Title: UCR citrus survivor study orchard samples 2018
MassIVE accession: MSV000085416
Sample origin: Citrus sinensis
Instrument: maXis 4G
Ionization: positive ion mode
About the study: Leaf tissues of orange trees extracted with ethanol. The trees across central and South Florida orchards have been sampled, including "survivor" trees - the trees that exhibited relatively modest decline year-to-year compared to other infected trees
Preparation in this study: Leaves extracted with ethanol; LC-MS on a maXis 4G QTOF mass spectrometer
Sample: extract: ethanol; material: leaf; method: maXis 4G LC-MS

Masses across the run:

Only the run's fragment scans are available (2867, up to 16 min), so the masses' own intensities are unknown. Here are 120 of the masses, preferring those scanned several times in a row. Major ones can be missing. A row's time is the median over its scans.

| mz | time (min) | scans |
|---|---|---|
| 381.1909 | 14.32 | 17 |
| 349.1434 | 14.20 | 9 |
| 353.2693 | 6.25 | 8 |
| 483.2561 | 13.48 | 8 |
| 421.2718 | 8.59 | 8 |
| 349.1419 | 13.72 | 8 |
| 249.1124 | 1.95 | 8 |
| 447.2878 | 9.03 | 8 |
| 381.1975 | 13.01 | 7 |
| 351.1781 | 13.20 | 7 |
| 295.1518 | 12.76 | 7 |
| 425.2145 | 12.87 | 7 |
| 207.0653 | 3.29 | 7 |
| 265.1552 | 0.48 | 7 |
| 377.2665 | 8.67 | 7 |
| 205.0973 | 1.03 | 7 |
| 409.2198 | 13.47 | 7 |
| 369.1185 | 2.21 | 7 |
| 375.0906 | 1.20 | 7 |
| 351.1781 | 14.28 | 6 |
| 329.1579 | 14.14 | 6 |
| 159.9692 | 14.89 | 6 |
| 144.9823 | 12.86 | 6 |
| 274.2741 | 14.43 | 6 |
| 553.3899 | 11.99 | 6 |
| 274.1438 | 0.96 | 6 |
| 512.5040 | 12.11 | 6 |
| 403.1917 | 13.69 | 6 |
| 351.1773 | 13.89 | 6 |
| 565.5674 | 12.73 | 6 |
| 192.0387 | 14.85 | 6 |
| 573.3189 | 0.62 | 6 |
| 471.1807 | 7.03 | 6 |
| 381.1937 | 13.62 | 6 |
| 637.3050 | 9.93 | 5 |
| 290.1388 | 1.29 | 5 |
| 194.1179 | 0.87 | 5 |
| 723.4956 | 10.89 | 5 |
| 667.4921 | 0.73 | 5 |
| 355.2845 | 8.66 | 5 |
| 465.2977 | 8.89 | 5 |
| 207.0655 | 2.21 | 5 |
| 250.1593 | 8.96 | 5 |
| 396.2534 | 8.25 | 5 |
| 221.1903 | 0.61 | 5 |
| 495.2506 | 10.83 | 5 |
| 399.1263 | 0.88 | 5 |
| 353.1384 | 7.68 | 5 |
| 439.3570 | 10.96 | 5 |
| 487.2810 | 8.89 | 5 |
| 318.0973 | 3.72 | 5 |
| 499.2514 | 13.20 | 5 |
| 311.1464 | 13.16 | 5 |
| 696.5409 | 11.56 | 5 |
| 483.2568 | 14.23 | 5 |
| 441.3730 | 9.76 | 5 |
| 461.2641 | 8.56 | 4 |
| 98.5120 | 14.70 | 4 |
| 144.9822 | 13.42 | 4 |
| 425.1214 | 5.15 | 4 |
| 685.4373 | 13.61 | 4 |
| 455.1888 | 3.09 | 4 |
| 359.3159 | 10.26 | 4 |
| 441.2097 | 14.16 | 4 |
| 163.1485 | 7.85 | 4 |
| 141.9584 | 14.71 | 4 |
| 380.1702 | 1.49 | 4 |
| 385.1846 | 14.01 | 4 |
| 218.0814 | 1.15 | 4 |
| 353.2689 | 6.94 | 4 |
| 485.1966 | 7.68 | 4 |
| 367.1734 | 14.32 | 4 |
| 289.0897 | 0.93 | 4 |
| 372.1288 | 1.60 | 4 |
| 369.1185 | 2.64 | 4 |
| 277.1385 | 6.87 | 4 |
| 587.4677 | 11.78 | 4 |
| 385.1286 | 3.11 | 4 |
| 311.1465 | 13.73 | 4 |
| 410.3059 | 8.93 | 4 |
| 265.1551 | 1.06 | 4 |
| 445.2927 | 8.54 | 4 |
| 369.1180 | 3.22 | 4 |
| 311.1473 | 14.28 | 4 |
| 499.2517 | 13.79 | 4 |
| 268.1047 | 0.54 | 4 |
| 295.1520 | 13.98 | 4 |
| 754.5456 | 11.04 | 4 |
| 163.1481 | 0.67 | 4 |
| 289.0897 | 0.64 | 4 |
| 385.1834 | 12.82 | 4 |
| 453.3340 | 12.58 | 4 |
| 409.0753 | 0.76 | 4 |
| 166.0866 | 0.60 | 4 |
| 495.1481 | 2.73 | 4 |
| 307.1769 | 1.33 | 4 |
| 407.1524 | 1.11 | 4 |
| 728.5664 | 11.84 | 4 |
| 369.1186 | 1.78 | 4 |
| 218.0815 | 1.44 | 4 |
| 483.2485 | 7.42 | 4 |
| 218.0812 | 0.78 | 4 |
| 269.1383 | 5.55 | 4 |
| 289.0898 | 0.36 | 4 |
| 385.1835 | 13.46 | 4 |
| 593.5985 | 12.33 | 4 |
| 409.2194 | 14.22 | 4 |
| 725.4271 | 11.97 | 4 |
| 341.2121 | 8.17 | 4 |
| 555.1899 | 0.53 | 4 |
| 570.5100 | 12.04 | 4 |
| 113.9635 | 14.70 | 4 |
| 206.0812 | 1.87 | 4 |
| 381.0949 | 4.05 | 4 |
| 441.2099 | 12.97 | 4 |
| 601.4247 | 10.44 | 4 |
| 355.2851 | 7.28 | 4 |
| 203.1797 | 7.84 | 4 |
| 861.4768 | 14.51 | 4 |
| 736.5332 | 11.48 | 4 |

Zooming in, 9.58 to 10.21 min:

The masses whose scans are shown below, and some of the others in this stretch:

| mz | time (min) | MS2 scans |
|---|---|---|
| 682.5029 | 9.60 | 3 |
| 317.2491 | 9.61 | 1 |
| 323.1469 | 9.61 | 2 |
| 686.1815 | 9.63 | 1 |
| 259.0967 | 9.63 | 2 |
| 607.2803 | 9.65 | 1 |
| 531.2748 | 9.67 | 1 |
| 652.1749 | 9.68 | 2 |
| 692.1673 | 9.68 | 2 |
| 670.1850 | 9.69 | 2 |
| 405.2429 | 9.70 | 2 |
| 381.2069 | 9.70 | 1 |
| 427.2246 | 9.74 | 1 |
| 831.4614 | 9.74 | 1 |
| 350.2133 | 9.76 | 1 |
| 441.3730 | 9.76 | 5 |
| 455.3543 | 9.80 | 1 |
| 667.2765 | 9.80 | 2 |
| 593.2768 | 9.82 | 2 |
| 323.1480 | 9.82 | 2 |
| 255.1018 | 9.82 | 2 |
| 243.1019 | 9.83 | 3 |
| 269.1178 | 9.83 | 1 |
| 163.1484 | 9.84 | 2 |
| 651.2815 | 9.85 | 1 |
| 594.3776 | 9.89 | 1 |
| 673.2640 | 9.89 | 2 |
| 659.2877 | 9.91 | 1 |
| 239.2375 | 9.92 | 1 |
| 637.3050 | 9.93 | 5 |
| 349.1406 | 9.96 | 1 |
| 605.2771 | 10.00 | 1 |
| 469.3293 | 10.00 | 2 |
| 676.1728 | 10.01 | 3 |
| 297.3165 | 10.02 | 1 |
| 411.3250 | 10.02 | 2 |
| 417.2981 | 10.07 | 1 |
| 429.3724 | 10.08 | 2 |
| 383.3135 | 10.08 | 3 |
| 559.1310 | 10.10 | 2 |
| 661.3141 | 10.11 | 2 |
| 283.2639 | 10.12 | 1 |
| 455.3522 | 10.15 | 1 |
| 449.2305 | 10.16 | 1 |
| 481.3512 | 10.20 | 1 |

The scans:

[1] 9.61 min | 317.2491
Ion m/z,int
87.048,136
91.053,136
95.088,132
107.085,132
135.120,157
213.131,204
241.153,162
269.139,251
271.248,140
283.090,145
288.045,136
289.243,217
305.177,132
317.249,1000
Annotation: Best ion formula, uncertain: C21H33O2+. This scan alone may not settle the call. Some main peaks are unassigned, so the spectrum may be mixed.

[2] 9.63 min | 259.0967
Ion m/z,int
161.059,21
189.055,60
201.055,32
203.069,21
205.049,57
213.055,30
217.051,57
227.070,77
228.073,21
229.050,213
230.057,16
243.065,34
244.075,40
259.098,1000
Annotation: The ion is C15H15O4+.
Assigned peaks:
  259.098 = precursor
  243.065 = C14H11O4+ (loss of CH4)
  229.050 = C13H9O4+ (loss of C2H6)
  227.070 = C14H11O3+ (loss of CH4O)
  213.055 = C13H9O3+ (loss of C2H6O)
  205.049 = C11H9O4+ (loss of C4H6)
  201.055 = C12H9O3+ (loss of C3H6O)
  189.055 = C11H9O3+ (loss of C4H6O)
  161.059 = C10H9O2+ (loss of C5H6O2)

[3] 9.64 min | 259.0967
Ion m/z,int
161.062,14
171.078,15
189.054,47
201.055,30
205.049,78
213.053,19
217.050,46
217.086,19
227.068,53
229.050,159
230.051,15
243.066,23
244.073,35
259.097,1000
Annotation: C15H15O4+; most likely C15H14O4 as [M+H]+. No structure assigned. Class: Coumarins and derivatives.
Assigned peaks:
  259.097 = precursor
  244.073 = C14H12O4+•
  243.066 = C14H11O4+ (loss of CH4)
  229.050 = C13H9O4+ (loss of C2H6)
  217.086 = C13H13O3+ (loss of C2H2O)
  217.050 = C12H9O4+ (loss of C3H6)
  205.049 = C11H9O4+ (loss of C4H6)
  201.055 = C12H9O3+ (loss of C3H6O)
  189.054 = C11H9O3+ (loss of C4H6O)
Candidates for C15H14O4 [M+H]+, with the chance of each:
  24% Xanthoxyletin, COc1c2c(cc3oc(=O)ccc13)OC(C)(C)C=C2
  7% 5-Methoxyseselin, COc1cc2c(c3oc(=O)ccc13)C=CC(C)(C)O2
  69% none of these

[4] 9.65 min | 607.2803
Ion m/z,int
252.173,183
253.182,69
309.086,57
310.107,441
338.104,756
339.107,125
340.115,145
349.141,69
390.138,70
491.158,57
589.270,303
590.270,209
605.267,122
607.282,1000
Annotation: Best ion formula, uncertain: C37H39N2O6+.
Assigned peaks:
  607.282 = precursor
  589.270 = C37H37N2O5+ (loss of H2O)
  491.158 = C30H23N2O5+
  338.104 = C22H14N2O2+•
  310.107 = C18H16NO4+
  309.086 = C17H13N2O4+

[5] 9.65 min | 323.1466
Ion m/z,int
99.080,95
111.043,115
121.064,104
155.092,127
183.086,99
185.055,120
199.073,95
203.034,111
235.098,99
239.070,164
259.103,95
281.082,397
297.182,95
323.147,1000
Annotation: Fragments with one fitting formula: 155.092 C6H11N4O+.

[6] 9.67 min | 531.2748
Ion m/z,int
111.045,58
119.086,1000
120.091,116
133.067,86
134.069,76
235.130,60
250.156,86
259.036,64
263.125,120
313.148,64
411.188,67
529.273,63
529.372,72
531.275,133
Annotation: Best ion formula, uncertain: C29H35F4N4O+. This scan alone may not settle the call.
Assigned peaks:
  263.125 = C16H17F2O+
  235.130 = C12H18F3O+

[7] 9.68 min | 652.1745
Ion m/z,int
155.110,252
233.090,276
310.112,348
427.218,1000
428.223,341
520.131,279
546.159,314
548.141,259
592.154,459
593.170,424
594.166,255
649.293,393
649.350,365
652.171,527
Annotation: Losses from the precursor: C2H4O2 to 592.154, C5H8O4 to 520.131.

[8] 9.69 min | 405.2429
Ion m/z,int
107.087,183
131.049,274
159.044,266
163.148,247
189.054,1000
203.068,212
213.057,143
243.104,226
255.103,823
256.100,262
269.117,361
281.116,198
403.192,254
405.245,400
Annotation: Fragments with one fitting formula: 163.148 C12H19+.

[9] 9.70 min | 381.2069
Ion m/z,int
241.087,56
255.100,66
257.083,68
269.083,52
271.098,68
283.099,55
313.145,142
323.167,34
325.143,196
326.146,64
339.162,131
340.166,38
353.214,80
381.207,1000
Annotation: Best ion formula, uncertain: C24H29O4+. This scan alone may not settle the call.

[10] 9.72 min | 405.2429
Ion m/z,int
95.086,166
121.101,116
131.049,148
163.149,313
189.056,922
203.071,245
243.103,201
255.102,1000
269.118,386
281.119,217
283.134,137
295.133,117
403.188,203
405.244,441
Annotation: Fragments with one fitting formula: 121.101 C9H13+, 95.086 C7H11+.

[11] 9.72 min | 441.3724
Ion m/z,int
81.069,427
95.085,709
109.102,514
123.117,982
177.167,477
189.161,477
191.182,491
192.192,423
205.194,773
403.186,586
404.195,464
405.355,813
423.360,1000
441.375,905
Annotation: The ion is C30H49O2+.

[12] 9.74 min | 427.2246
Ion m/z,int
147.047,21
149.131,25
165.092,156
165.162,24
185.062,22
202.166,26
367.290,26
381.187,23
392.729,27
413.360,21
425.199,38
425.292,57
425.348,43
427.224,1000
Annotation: Fragments with one fitting formula: 165.092 C10H13O2+.

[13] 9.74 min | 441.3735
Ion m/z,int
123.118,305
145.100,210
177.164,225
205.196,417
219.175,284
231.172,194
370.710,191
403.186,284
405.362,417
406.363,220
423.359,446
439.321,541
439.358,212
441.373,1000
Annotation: Best ion formula, uncertain: C30H49O2+. Some main peaks are unassigned, so the spectrum may be mixed.

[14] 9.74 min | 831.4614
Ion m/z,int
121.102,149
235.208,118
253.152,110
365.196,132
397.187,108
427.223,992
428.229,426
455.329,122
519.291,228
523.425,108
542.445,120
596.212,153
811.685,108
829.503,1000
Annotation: Fragments with one fitting formula: 121.102 C9H13+.

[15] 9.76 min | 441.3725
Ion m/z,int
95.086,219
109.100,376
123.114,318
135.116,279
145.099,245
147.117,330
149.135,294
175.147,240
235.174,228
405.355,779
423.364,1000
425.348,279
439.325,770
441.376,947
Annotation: Fragments with one fitting formula: 147.117 C11H15+, 135.116 C10H15+, 95.086 C7H11+.

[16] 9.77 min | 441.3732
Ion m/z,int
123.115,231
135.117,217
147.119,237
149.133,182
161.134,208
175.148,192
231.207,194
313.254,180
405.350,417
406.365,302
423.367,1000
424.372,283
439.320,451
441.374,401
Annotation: The ion is C30H49O2+.

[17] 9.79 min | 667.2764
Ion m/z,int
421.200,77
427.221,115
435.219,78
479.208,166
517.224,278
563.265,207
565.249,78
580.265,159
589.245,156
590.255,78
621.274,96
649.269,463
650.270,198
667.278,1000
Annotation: C37H39N4O8+; most likely C37H38N4O8 as [M+H]+. No structure assigned.
Assigned peaks:
  667.278 = precursor
  589.245 = C35H33N4O5+ (loss of C2H6O3)
  427.221 = C24H31N2O5+
  421.200 = C26H29O5+
Candidates for C37H38N4O8 [M+H]+, with the chance of each:
  39% C=CC1=C(C)C2=NC1=CC1=NC(=C(CC)C1=CO)C=C1N=C3C(=C1C)C(=O)OC(O)(C(=O)OC)C3=C1NC(=C2)C(C)C1CCC(=O)OCC
  3% C=CC1=C(C)C2=NC1=CC1=NC(=CC3=NC4=C(C5=NC(=C2)C(C)C5CCC(=O)OCCO)C(O)(C(=O)OC)OC(=O)C4=C3C)C(CC)=C1C (in silico)
  58% none of these

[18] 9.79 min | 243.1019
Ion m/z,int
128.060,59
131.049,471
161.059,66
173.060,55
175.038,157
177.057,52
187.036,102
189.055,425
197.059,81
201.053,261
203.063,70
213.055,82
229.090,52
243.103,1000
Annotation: The ion is C15H15O3+. This scan alone may not settle the call.
Assigned peaks:
  243.103 = precursor
  213.055 = C13H9O3+ (loss of C2H6)
  197.059 = C13H9O2+ (loss of C2H6O)
  189.055 = C11H9O3+ (loss of C4H6)
  173.060 = C11H9O2+ (loss of C4H6O)
  161.059 = C10H9O2+ (loss of C5H6O)
  131.049 = C9H7O+
Candidates for C15H16O4 [M+H-H2O]+, with the chance of each:
  19% Auraptenol, C=C(C)C(O)Cc1c(OC)ccc2ccc(=O)oc12
  81% none of these

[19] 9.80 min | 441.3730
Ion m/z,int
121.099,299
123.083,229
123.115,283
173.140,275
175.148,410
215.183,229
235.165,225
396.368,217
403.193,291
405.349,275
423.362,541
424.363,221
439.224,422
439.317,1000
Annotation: Best ion formula, uncertain: C30H49O2+. Some main peaks are unassigned, so the spectrum may be mixed.

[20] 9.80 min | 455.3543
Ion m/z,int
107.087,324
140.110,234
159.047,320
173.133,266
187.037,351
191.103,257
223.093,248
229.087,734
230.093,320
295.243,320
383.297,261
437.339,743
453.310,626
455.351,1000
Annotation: Best ion formula, uncertain: C30H47O3+. This scan alone may not settle the call. Some main peaks are unassigned, so the spectrum may be mixed.

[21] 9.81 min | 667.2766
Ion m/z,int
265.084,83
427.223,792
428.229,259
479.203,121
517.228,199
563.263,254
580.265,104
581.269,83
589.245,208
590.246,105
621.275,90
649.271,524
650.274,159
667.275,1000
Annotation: Best ion formula, uncertain: C37H39N4O8+. This scan alone may not settle the call.

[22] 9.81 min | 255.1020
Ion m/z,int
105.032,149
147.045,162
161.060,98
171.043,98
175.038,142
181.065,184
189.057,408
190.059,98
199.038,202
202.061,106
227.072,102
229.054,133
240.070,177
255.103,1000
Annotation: Best ion formula, uncertain: C16H15O3+.

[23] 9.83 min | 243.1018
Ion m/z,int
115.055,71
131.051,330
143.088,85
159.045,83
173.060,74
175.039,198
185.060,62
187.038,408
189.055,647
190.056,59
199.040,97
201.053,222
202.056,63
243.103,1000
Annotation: Losses from the precursor: C4H8 to 187.038, C5H8 to 175.039.

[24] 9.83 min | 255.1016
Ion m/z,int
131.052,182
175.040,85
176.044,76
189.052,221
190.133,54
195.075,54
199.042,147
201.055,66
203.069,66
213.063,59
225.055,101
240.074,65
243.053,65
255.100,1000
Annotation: The ion is C16H15O3+.

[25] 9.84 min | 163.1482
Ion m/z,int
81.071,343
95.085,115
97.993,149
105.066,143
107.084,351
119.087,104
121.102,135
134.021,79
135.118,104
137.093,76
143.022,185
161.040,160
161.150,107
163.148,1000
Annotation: Best ion formula, uncertain: C12H19+.

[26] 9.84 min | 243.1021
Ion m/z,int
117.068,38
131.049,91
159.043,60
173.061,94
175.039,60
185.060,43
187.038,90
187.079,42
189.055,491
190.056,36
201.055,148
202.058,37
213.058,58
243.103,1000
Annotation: The ion is C15H15O3+. Class: Coumarins and derivatives.
Assigned peaks:
  243.103 = precursor
  201.055 = C12H9O3+ (loss of C3H6)
  189.055 = C11H9O3+ (loss of C4H6)
  187.038 = C11H7O3+ (loss of C4H8)
  185.060 = C12H9O2+ (loss of C3H6O)
  175.039 = C10H7O3+ (loss of C5H8)
  173.061 = C11H9O2+ (loss of C4H6O)
  131.049 = C9H7O+

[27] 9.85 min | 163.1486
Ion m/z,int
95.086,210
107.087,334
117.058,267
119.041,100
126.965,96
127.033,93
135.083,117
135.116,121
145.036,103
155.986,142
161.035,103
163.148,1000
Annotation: The ion is C12H19+. This scan alone may not settle the call.

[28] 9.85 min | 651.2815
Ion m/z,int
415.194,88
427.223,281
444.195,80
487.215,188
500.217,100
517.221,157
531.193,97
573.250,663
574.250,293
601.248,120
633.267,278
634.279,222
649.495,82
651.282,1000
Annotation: C37H39N4O7+; most likely C37H38N4O7 as [M+H]+. No structure assigned. Class: Tetrapyrroles and derivatives.
Assigned peaks:
  651.282 = precursor
  634.279 = C37H38N4O6+•
  573.250 = C35H33N4O4+ (loss of C2H6O3)
  500.217 = C29H30N3O5+
  444.195 = C31H26NO2+
  427.223 = C24H31N2O5+
  415.194 = C30H25NO+•
Candidates for C37H38N4O7 [M+H]+, with the chance of each:
  8% Petasiphyll A, C=Cc1c(C)c2cc3nc(c4c5[nH]c(cc6nc(cc1[nH]2)C(C=O)=C6CC)c(C)c5C(=O)C4(OC)C(=O)OC)C(CCC(=O)OC)C3C
  3% C=CC1=C(C)C2=NC1=CC1=NC(=CC3=NC4=C(C5=NC(=C2)C(C)C5CCC(=O)OCC)C(O)(C(=O)OC)OC(=O)C4=C3C)C(CC)=C1C (in silico)
  89% none of these

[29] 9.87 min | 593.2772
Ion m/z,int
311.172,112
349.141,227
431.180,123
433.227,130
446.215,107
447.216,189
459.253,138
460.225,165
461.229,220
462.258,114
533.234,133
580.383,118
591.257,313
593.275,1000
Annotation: Best ion formula, uncertain: C35H37N4O5+. This scan alone may not settle the call.

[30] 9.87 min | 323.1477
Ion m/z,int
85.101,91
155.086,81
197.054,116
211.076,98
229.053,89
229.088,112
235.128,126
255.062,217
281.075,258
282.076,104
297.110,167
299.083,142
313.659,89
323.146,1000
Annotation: Fragments with one fitting formula: 155.086 C12H11+, 85.101 C6H13+.

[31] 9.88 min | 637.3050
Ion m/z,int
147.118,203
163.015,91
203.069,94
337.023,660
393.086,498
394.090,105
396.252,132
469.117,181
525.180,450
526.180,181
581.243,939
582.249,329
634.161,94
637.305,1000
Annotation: Best ion formula, uncertain: C33H51O8P2+.
Assigned peaks:
  637.305 = precursor
  581.243 = C29H43O8P2+ (loss of C4H8)
  525.180 = C25H35O8P2+
  469.117 = C21H27O8P2+
  393.086 = C15H23O8P2+
  337.023 = C11H15O8P2+
  163.015 = C5H8O4P+
Candidates for C33H50O8P2 [M+H]+, with the chance of each:
  47% CC(C)(C)c1ccc(OP2(=O)OCC3(CO2)COP(=O)(Oc2ccc(C(C)(C)C)cc2C(C)(C)C)OC3)c(C(C)(C)C)c1
  53% none of these

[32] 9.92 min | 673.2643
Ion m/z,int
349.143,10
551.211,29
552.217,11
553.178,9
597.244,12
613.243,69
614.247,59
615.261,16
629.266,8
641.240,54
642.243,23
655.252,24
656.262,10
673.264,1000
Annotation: Appears at about the same time as scan 28, and together they fit one molecule, C37H38N4O7, as [M+H]+ there and [M+Na]+ here. Without that clue: Best ion formula, uncertain: C36H42NaO11+. This scan alone may not settle the call.
Assigned peaks:
  673.264 = precursor
  656.262 = C36H41NaO10+•
  655.252 = C36H40NaO10+ (loss of H2O)
  615.261 = C36H39O9+
  614.247 = C34H39NaO9+•
  613.243 = C36H37O9+
  597.244 = C34H38NaO8+ (loss of C2H4O3)
  349.143 = C22H21O4+

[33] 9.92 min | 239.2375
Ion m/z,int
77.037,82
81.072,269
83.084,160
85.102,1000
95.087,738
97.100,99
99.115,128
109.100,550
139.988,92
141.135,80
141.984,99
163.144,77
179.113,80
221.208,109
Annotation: The ion is C16H31O+. This scan alone may not settle the call.
Assigned peaks:
  109.100 = C8H13+
  85.102 = C6H13+
Candidates for C16H32O2 [M+H-H2O]+, with the chance of each:
  47% Palmitic acid, CCCCCCCCCCCCCCCC(=O)O
  5% 2,3-dimethyltetradecanoic acid, CCCCCCCCCCCC(C)C(C)C(=O)O
  48% none of these

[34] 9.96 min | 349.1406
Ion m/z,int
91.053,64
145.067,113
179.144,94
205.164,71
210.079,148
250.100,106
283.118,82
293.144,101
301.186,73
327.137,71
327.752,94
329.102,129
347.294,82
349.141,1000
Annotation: The ion is C20H22NaO4+. Another ion of the same compound would help confirm this.

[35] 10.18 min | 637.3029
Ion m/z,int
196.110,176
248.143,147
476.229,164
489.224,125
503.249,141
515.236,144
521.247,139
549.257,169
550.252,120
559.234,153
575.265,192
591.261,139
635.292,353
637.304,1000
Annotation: Best ion formula, uncertain: C37H41N4O6+. This scan alone may not settle the call.

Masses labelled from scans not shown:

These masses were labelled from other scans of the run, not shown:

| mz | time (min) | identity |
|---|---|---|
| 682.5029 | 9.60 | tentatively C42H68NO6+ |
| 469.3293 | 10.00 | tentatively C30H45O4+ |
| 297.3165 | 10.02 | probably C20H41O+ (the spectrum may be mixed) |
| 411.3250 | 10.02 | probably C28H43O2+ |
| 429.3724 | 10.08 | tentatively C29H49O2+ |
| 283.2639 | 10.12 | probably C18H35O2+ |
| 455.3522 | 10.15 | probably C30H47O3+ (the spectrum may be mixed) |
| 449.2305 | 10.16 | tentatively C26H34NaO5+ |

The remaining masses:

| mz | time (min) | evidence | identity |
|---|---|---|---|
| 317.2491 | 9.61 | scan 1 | tentatively C21H33O2+ (the spectrum may be mixed) |
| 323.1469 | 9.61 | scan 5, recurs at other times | unlabelled (perhaps background, or a peak's tail) |
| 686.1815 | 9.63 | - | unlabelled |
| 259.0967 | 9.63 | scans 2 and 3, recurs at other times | probably C15H14O4 [M+H]+ (perhaps background, or a peak's tail) |
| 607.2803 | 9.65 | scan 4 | tentatively C37H39N2O6+ |
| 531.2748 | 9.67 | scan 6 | tentatively C29H35F4N4O+ |
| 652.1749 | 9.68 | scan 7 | unlabelled |
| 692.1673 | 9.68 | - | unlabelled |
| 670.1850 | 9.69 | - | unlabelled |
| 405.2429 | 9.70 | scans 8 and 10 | unlabelled |
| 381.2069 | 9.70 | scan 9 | tentatively C24H29O4+ |
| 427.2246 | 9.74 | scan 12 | unlabelled |
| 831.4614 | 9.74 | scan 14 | unlabelled |
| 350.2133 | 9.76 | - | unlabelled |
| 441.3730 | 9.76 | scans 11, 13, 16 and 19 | probably C30H49O2+ |
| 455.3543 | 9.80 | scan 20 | tentatively C30H47O3+ (the spectrum may be mixed) |
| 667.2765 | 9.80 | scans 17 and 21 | probably C37H38N4O8 [M+H]+ |
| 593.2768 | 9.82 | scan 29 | tentatively C35H37N4O5+ |
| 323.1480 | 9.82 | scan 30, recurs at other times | unlabelled (perhaps background, or a peak's tail) |
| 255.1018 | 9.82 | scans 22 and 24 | tentatively C16H15O3+ |
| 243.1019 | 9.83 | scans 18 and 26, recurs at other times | probably C15H15O3+ (perhaps background, or a peak's tail) |
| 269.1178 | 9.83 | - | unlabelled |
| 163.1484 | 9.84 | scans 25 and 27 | tentatively C12H19+ |
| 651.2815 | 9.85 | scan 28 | probably C37H38N4O7 [M+H]+ |
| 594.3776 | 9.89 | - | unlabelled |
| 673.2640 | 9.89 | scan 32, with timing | tentatively C36H42NaO11+, though it may just be [M+Na]+ of the molecule that gives 651.2815 (C37H38N4O7) |
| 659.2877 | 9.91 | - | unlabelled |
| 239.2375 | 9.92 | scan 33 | probably C16H31O+ |
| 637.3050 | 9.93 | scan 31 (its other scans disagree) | tentatively C33H51O8P2+ |
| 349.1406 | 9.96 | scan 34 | probably C20H22NaO4+ |
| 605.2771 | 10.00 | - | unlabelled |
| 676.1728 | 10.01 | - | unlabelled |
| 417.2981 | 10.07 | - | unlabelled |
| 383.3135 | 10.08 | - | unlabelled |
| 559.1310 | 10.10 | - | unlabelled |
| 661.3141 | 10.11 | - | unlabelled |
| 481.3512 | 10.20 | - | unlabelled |